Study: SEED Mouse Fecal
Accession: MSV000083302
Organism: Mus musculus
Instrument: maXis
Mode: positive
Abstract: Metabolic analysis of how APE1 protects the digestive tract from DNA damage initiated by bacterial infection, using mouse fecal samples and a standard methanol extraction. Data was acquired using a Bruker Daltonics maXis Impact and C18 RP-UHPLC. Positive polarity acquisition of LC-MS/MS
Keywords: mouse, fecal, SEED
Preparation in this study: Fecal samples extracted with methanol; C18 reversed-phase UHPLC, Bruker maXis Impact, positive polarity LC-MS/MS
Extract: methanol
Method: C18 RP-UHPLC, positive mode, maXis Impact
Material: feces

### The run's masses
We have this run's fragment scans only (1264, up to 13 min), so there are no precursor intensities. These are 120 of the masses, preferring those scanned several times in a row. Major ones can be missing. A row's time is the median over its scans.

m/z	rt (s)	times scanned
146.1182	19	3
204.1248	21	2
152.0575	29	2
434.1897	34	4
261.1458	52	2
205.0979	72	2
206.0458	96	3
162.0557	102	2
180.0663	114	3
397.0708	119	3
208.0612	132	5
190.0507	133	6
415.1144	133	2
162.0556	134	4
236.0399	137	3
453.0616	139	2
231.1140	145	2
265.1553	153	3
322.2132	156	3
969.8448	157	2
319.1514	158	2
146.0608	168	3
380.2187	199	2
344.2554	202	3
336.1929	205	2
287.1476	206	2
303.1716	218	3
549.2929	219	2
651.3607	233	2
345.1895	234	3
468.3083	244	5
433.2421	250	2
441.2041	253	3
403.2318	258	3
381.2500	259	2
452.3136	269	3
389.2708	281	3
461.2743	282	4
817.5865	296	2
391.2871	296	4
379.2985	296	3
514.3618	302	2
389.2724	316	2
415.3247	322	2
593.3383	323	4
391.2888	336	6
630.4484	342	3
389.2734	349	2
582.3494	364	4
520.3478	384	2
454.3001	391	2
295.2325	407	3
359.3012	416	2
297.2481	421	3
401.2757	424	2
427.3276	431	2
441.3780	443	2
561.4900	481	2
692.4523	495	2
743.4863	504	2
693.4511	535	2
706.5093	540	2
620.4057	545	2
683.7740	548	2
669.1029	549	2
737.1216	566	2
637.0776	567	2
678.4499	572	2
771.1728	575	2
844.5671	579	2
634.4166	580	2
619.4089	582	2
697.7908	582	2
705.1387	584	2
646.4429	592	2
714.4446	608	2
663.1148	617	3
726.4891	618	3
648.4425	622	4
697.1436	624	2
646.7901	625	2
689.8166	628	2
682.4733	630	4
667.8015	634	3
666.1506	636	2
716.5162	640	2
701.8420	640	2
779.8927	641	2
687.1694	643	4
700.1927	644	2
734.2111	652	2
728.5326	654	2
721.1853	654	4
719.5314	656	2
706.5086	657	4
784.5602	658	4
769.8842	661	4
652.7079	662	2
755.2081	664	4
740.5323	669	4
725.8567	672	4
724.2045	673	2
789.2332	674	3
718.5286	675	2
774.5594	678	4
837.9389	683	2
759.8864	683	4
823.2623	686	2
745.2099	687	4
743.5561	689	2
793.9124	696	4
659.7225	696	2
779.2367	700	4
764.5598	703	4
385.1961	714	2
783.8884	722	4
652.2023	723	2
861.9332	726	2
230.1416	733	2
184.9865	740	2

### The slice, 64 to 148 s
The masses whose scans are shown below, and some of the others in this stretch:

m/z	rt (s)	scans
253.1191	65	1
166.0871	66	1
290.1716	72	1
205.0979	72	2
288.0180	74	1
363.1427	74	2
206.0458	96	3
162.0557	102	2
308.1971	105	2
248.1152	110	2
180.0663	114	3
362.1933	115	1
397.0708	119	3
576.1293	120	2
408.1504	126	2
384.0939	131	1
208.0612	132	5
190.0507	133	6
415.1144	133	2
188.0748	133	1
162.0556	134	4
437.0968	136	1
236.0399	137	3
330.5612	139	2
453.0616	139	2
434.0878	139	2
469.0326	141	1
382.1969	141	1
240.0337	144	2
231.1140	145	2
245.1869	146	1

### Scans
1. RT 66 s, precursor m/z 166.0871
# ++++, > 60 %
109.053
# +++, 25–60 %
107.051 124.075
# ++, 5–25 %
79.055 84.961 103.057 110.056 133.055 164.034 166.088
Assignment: Likely Phenylalanine, NC(Cc1ccccc1)C(=O)O (C9H11NO2, [M+H]+). This scan alone may not settle the call. Estimated probability 0.77.
Candidates for C9H11NO2 [M+H]+, with the chance of each: Phenylalanine, NC(Cc1ccccc1)C(=O)O: 77% | none of these: 23%
Fragment ions: m/z 166.088 C9H12NO2+ (precursor) | m/z 109.053 C6H7NO+• | m/z 107.051 C7H7O+ | m/z 79.055 C6H7+

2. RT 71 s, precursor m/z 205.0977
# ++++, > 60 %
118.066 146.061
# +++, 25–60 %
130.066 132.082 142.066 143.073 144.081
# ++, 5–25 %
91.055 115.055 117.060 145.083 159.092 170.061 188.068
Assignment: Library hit: Tryptophan; C11H12N2O2; [M+H]+; NC(Cc1c[nH]c2ccccc12)C(=O)O.
Fragment ions: m/z 170.061 C11H8NO+ | m/z 159.092 C10H11N2+ tryptophan immonium | m/z 146.061 C9H8NO+ | m/z 144.081 C10H10N+ | m/z 143.073 C10H9N+• | m/z 142.066 C10H8N+ | m/z 132.082 C9H10N+ | m/z 130.066 C9H8N+ indolylmethyl (quinolinium) | m/z 118.066 C8H8N+ | m/z 115.055 C9H7+ | m/z 91.055 C7H7+

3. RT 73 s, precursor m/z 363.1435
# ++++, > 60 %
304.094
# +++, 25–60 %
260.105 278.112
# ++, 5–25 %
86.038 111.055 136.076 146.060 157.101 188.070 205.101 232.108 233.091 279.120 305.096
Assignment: Low-mass fragments fit 111.055 C5H7N2O+. No confident formula. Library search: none.

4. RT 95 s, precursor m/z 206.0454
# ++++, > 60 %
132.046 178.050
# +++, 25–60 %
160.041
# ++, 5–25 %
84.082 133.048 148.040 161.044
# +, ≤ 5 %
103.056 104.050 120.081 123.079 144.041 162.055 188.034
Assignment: Neutral formula C10H7NO4 ([M+H]+); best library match xanthurenic acid, SMILES O=C(O)c1cc(O)c2cccc(O)c2n1.
Fragment ions: m/z 178.050 C9H8NO3+ | m/z 160.041 C9H6NO2+ | m/z 132.046 C8H6NO+ | m/z 104.050 C7H6N+

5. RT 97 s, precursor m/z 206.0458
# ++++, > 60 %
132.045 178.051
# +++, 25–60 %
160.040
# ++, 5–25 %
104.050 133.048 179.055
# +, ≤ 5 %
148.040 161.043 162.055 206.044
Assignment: [M+H]+ of xanthurenic acid (C10H7NO4); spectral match. O=C(O)c1cc(O)c2cccc(O)c2n1.
Fragment ions: m/z 206.044 C10H8NO4+ (precursor) | m/z 178.051 C9H8NO3+ | m/z 160.040 C9H6NO2+ | m/z 132.045 C8H6NO+ | m/z 104.050 C7H6N+

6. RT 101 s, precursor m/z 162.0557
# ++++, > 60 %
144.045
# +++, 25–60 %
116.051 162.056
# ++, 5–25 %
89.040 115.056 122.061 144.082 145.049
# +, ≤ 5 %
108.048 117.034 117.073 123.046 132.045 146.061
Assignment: Likely formula C9H7NO2 ([M+H]+, ion C9H8NO2+). Estimated probability 0.98.
Candidates for C9H7NO2 [M+H]+, with the chance of each: 2,4-Quinolinediol, Oc1cc(O)c2ccccc2n1: 14% | 2,8-Quinolinediol, O=c1ccc2cccc(O)c2[nH]1: 6% | quinoline-2,6-diol, Oc1ccc2nc(O)ccc2c1: 4% | 7-hydroxy-1H-quinolin-2-one, O=c1ccc2ccc(O)cc2[nH]1: 4% | none of these: 72%
Fragment ions: m/z 162.056 C9H8NO2+ (precursor) | m/z 144.045 C9H6NO+ | m/z 116.051 C8H6N+ | m/z 89.040 C7H5+

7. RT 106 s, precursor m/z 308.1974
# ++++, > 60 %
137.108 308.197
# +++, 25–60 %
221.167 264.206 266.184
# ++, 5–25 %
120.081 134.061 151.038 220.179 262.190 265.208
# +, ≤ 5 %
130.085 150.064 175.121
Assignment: Likely formula C16H25N3O3 ([M+H]+, ion C16H26N3O3+). Estimated probability 0.76. Class: Carboxylic acids and derivatives. This scan alone may not settle the call.
Fragment ions: m/z 308.197 C16H26N3O3+ (precursor) | m/z 221.167 C13H21N2O+ | m/z 151.038 C6H5N3O2+• | m/z 137.108 C8H13N2+ | m/z 134.061 C8H8NO+ | m/z 120.081 C8H10N+

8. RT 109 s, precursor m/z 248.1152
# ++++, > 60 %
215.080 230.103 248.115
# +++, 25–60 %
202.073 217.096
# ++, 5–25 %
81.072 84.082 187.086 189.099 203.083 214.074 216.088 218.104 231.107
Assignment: Likely formula C11H13N5O2 ([M+H]+, ion C11H14N5O2+).

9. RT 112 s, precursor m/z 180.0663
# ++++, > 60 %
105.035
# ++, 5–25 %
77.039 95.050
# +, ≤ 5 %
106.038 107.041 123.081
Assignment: The ion is C9H10NO3+. Estimated probability 1.00.
Fragment ions: m/z 105.035 C7H5O+ | m/z 95.050 C6H7O+ | m/z 77.039 C6H5+

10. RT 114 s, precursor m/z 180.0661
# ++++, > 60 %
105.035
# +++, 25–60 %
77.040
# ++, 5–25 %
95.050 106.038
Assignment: The ion is C9H10NO3+. Estimated probability 1.00. Class: Benzene and substituted derivatives.
Fragment ions: m/z 105.035 C7H5O+ | m/z 95.050 C6H7O+ | m/z 77.040 C6H5+

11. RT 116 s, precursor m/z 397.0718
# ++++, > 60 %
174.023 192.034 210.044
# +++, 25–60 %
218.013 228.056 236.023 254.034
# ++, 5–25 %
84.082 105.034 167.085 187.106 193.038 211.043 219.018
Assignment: Formula candidates: C16H17N2O8S+, score 0.60. The first would be C16H16N2O8S as [M+H]+. If C16H17N2O8S+: assigned product ions: 254.034 C7H12NO7S+, 236.023 C7H10NO6S+, 218.013 C7H8NO5S+, 211.043 C10H11O3S+, 192.034 C6H10NO4S+, 174.023 C6H8NO3S+, 105.034 C7H5O+, 84.082 C5H10N+. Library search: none.

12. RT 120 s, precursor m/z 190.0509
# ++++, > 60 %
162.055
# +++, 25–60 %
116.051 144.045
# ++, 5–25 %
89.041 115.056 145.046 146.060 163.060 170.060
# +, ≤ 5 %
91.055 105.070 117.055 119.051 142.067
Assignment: The ion is C10H8NO3+. This scan alone may not settle the call. Estimated probability 0.98.
Fragment ions: m/z 146.060 C9H8NO+ | m/z 144.045 C9H6NO+ | m/z 116.051 C8H6N+ | m/z 115.056 C9H7+

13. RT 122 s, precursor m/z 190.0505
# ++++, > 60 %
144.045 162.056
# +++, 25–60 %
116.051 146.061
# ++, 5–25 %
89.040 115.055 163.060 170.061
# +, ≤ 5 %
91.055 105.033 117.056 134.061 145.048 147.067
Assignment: Tentatively Kynurenic acid, O=C(O)c1cc(=O)c2ccccc2[nH]1 (C10H7NO3, [M+H]+). Estimated probability 0.69.
Candidates for C10H7NO3 [M+H]+, with the chance of each: Kynurenic acid, O=C(O)c1cc(=O)c2ccccc2[nH]1: 69% | 8-hydroxy-2-quinolinecarboxylic acid, O=C(O)c1ccc2cccc(O)c2n1: 5% | none of these: 26%
Fragment ions: m/z 162.056 C9H8NO2+ | m/z 146.061 C9H8NO+ | m/z 144.045 C9H6NO+ | m/z 116.051 C8H6N+ | m/z 115.055 C9H7+ | m/z 89.040 C7H5+

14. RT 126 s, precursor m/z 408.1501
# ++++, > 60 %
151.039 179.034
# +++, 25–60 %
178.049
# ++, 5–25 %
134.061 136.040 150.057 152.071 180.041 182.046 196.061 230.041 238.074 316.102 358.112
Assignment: Likely formula C16H25NO11 ([M+H]+, ion C16H26NO11+). Estimated probability 0.83.
Candidates for C16H25NO11 [M+H]+, with the chance of each: COC1(C(=O)O)CC(O)C(NC(C)=O)C(C(OC(C)=O)C(O)COC(C)=O)O1 (in silico): 7% | COC1(C(=O)O)CC(OC(C)=O)C(NC(C)=O)C(C(O)C(O)COC(C)=O)O1: 3% | none of these: 90%
Fragment ions: m/z 196.061 C9H10NO4+ | m/z 182.046 C8H8NO4+ | m/z 179.034 C9H7O4+ | m/z 152.071 C8H10NO2+ | m/z 151.039 C8H7O3+ | m/z 136.040 C7H6NO2+ | m/z 134.061 C8H8NO+

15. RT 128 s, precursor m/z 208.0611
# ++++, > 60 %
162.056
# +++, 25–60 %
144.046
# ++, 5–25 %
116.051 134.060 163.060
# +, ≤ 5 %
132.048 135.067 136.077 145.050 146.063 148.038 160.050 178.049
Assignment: Likely formula C10H9NO4 ([M+H]+, ion C10H10NO4+). Estimated probability 0.99. Class: Indoles and derivatives.
Candidates for C10H9NO4 [M+H]+, with the chance of each: 2-(7-hydroxy-2-oxo-1,3-dihydroindol-3-yl)acetic acid, O=C(O)CC1C(=O)Nc2c(O)cccc21: 14% | 2-(6-hydroxy-2-oxo-1,3-dihydroindol-3-yl)acetic acid, O=C(O)CC1C(=O)Nc2cc(O)ccc21: 5% | 2-(5-hydroxy-2-oxo-1,3-dihydroindol-3-yl)acetic acid, O=C(O)CC1C(=O)Nc2ccc(O)cc21 (in silico): 3% | none of these: 78%
Fragment ions: m/z 162.056 C9H8NO2+ | m/z 144.046 C9H6NO+ | m/z 134.060 C8H8NO+ | m/z 116.051 C8H6N+

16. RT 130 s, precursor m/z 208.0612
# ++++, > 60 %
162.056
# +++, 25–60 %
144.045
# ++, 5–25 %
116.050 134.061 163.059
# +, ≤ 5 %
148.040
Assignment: The ion is C10H10NO4+. Estimated probability 1.00.
Fragment ions: m/z 162.056 C9H8NO2+ | m/z 144.045 C9H6NO+ | m/z 134.061 C8H8NO+ | m/z 116.050 C8H6N+

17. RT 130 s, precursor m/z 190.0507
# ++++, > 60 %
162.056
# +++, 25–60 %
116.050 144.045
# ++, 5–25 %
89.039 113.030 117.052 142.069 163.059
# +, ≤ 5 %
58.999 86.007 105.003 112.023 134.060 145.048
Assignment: Comes out with scan 15, and the two masses fit one molecule, C10H9NO4, as [M+H]+ there and [M+H-H2O]+ here. The ion is then C10H8NO3+.
Fragment ions: m/z 162.056 C9H8NO2+ | m/z 144.045 C9H6NO+ | m/z 116.050 C8H6N+ | m/z 89.039 C7H5+

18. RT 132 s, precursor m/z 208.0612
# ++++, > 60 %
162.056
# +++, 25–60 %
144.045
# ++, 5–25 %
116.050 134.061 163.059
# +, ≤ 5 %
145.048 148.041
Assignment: The ion is C10H10NO4+. Estimated probability 1.00. Class: Indoles and derivatives.
Fragment ions: m/z 162.056 C9H8NO2+ | m/z 144.045 C9H6NO+ | m/z 134.061 C8H8NO+ | m/z 116.050 C8H6N+

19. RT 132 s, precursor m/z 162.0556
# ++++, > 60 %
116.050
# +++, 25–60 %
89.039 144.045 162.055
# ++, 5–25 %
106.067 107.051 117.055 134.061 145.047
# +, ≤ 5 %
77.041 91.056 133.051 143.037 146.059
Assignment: The ion is C9H8NO2+. Estimated probability 1.00.
Fragment ions: m/z 162.055 C9H8NO2+ (precursor) | m/z 144.045 C9H6NO+ | m/z 134.061 C8H8NO+ | m/z 116.050 C8H6N+ | m/z 107.051 C7H7O+ | m/z 89.039 C7H5+

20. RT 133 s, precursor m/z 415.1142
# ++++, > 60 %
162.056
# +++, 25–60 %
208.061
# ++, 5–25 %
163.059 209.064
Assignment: Comes out with scan 15, and the two masses fit one molecule, C10H9NO4, as [M+H]+ there and [2M+H]+ here. That would make the ion C20H19N2O8+.
Fragment ions: m/z 208.061 C10H10NO4+ | m/z 162.056 C9H8NO2+

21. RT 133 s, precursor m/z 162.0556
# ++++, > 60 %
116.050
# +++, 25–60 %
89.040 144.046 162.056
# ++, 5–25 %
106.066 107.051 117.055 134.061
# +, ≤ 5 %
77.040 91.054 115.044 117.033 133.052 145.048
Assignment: The ion is C9H8NO2+. Estimated probability 1.00. Class: Quinolines and derivatives.
Fragment ions: m/z 162.056 C9H8NO2+ (precursor) | m/z 144.046 C9H6NO+ | m/z 134.061 C8H8NO+ | m/z 116.050 C8H6N+ | m/z 106.066 C7H8N+ | m/z 89.040 C7H5+

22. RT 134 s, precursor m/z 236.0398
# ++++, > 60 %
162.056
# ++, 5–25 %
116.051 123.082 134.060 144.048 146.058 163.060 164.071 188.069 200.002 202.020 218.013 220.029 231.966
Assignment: Low-mass fragments fit 116.051 C8H6N+. Formula candidates: C11H10NO3S+, score 0.08. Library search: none.

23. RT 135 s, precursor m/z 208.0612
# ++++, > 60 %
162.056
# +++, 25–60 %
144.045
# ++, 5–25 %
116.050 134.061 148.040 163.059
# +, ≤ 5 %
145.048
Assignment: The ion is C10H10NO4+. Estimated probability 1.00.
Fragment ions: m/z 162.056 C9H8NO2+ | m/z 148.040 C8H6NO2+ | m/z 144.045 C9H6NO+ | m/z 134.061 C8H8NO+ | m/z 116.050 C8H6N+

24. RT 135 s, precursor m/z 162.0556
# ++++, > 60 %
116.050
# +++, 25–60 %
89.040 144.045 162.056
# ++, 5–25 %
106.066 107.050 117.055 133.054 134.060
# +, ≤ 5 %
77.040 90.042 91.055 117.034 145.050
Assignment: The ion is C9H8NO2+. Estimated probability 1.00.
Fragment ions: m/z 162.056 C9H8NO2+ (precursor) | m/z 144.045 C9H6NO+ | m/z 134.060 C8H8NO+ | m/z 116.050 C8H6N+ | m/z 107.050 C7H7O+ | m/z 106.066 C7H8N+ | m/z 89.040 C7H5+

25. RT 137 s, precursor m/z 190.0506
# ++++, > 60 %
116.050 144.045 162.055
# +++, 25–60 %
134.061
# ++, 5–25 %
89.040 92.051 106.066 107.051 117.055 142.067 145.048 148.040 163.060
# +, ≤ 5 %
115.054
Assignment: Appears at about the same time as scan 15, and together they fit one molecule, C10H9NO4, as [M+H]+ there and [M+H-H2O]+ here. So this ion is probably C10H8NO3+.
Fragment ions: m/z 162.055 C9H8NO2+ | m/z 144.045 C9H6NO+ | m/z 134.061 C8H8NO+ | m/z 116.050 C8H6N+ | m/z 107.051 C7H7O+ | m/z 106.066 C7H8N+ | m/z 89.040 C7H5+

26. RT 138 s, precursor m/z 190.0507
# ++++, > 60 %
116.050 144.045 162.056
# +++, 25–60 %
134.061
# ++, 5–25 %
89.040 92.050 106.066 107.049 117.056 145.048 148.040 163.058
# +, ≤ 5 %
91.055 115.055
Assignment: Appears at about the same time as scan 15, and the two masses fit one molecule, C10H9NO4, as [M+H]+ there and [M+H-H2O]+ here. The ion is then C10H8NO3+.
Fragment ions: m/z 162.056 C9H8NO2+ | m/z 144.045 C9H6NO+ | m/z 134.061 C8H8NO+ | m/z 116.050 C8H6N+ | m/z 107.049 C7H7O+ | m/z 106.066 C7H8N+ | m/z 91.055 C7H7+ | m/z 89.040 C7H5+

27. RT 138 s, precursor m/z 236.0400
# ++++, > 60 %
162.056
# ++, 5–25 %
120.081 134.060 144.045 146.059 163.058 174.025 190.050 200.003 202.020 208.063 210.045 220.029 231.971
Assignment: Formula candidates: C11H10NO3S+, score 0.30. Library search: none.

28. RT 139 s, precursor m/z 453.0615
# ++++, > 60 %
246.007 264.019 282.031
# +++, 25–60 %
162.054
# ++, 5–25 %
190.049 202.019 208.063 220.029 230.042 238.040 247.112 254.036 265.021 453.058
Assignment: Formula candidates: C18H17N2O10S+, score 0.35. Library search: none.

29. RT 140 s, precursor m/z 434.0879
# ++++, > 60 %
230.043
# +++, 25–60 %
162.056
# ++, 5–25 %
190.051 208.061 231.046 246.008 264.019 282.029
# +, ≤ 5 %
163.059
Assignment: Formula candidates: C15H20N3O10S+, score 0.61. The first would be C15H19N3O10S as [M+H]+. If C15H20N3O10S+: assigned product ions: 282.029 C8H12NO8S+, 264.019 C8H10NO7S+, 246.008 C8H8NO6S+, 230.043 C7H8N3O6+, 208.061 C10H10NO4+, 190.051 C10H8NO3+, 162.056 C9H8NO2+. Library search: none.

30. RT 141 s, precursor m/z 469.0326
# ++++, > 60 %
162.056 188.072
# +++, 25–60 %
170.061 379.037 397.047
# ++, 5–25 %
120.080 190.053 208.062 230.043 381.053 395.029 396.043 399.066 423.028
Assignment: Precursor loses CH2O2 to 423.028. No confident formula. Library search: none.

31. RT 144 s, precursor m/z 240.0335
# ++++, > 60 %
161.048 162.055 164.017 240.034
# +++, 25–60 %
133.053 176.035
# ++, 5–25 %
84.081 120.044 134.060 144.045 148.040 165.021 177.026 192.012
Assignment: Likely formula C10H9NO4S ([M+H]+, ion C10H10NO4S+). Estimated probability 0.95.
Candidates for C10H9NO4S [M+H]+, with the chance of each: 4-hydroxy-3-methylsulfonyl-1H-quinolin-2-one, CS(=O)(=O)c1c(O)c2ccccc2[nH]c1=O: 46% | none of these: 54%
Fragment ions: m/z 240.034 C10H10NO4S+ (precursor) | m/z 192.012 C9H6NO2S+ | m/z 176.035 C9H6NO3+ | m/z 164.017 C8H6NOS+ | m/z 162.055 C9H8NO2+ | m/z 161.048 C9H7NO2+• | m/z 148.040 C8H6NO2+ | m/z 144.045 C9H6NO+ | m/z 134.060 C8H8NO+ | m/z 133.053 C8H7NO+•

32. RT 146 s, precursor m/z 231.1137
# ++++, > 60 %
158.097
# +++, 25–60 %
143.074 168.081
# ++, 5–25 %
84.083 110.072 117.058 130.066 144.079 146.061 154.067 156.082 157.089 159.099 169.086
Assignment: [M+H]+, C13H14N2O2, CC1NC(C(=O)O)Cc2c1[nH]c1ccccc21, Tetrahydroharman-3-carboxylic acid [level 2].
Fragment ions: m/z 168.081 C12H10N+ | m/z 157.089 C11H11N+• | m/z 156.082 C11H10N+ | m/z 146.061 C9H8NO+ | m/z 143.074 C10H9N+• | m/z 130.066 C9H8N+ indolylmethyl (quinolinium)

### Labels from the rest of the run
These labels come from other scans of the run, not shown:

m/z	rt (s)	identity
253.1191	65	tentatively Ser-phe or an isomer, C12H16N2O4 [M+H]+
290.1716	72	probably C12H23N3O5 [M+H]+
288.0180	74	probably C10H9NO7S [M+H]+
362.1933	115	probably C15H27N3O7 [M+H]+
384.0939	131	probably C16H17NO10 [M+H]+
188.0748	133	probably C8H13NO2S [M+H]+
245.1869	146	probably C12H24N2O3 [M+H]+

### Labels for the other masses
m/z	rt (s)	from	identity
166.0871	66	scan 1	likely Phenylalanine, C9H11NO2 [M+H]+
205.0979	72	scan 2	putatively Tryptophan, C11H12N2O2 [M+H]+
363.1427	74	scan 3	not assigned
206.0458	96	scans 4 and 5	putatively xanthurenic acid, C10H7NO4 [M+H]+
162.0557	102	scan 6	probably C9H7NO2 [M+H]+
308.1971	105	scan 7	probably C16H25N3O3 [M+H]+
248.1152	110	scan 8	probably C11H13N5O2 [M+H]+
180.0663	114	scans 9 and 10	C9H10NO3+
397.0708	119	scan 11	not assigned
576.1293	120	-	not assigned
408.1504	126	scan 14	probably C16H25NO11 [M+H]+
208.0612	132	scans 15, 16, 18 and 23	probably C10H9NO4 [M+H]+
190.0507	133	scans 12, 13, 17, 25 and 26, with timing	tentatively Kynurenic acid, C10H7NO3 [M+H]+, though it may just be [M+H-H2O]+ of the molecule that gives 208.0612 (C10H9NO4)
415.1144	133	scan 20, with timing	probably [2M+H]+ of the molecule that gives 208.0612 (C10H9NO4)
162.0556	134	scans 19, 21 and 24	C9H8NO2+
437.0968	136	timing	probably [2M+Na]+ of the molecule that gives 208.0612 (C10H9NO4)
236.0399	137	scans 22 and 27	not assigned
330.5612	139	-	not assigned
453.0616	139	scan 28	not assigned
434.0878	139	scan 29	not assigned
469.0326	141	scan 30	not assigned
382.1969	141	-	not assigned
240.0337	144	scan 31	probably C10H9NO4S [M+H]+
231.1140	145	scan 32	putatively Tetrahydroharman-3-carboxylic acid, C13H14N2O2 [M+H]+

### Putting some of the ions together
- At 132 s, 3 masses probably come from one molecule, C10H9NO4: 208.0612 [M+H]+, 415.1144 [2M+H]+ and 437.0968 [2M+Na]+.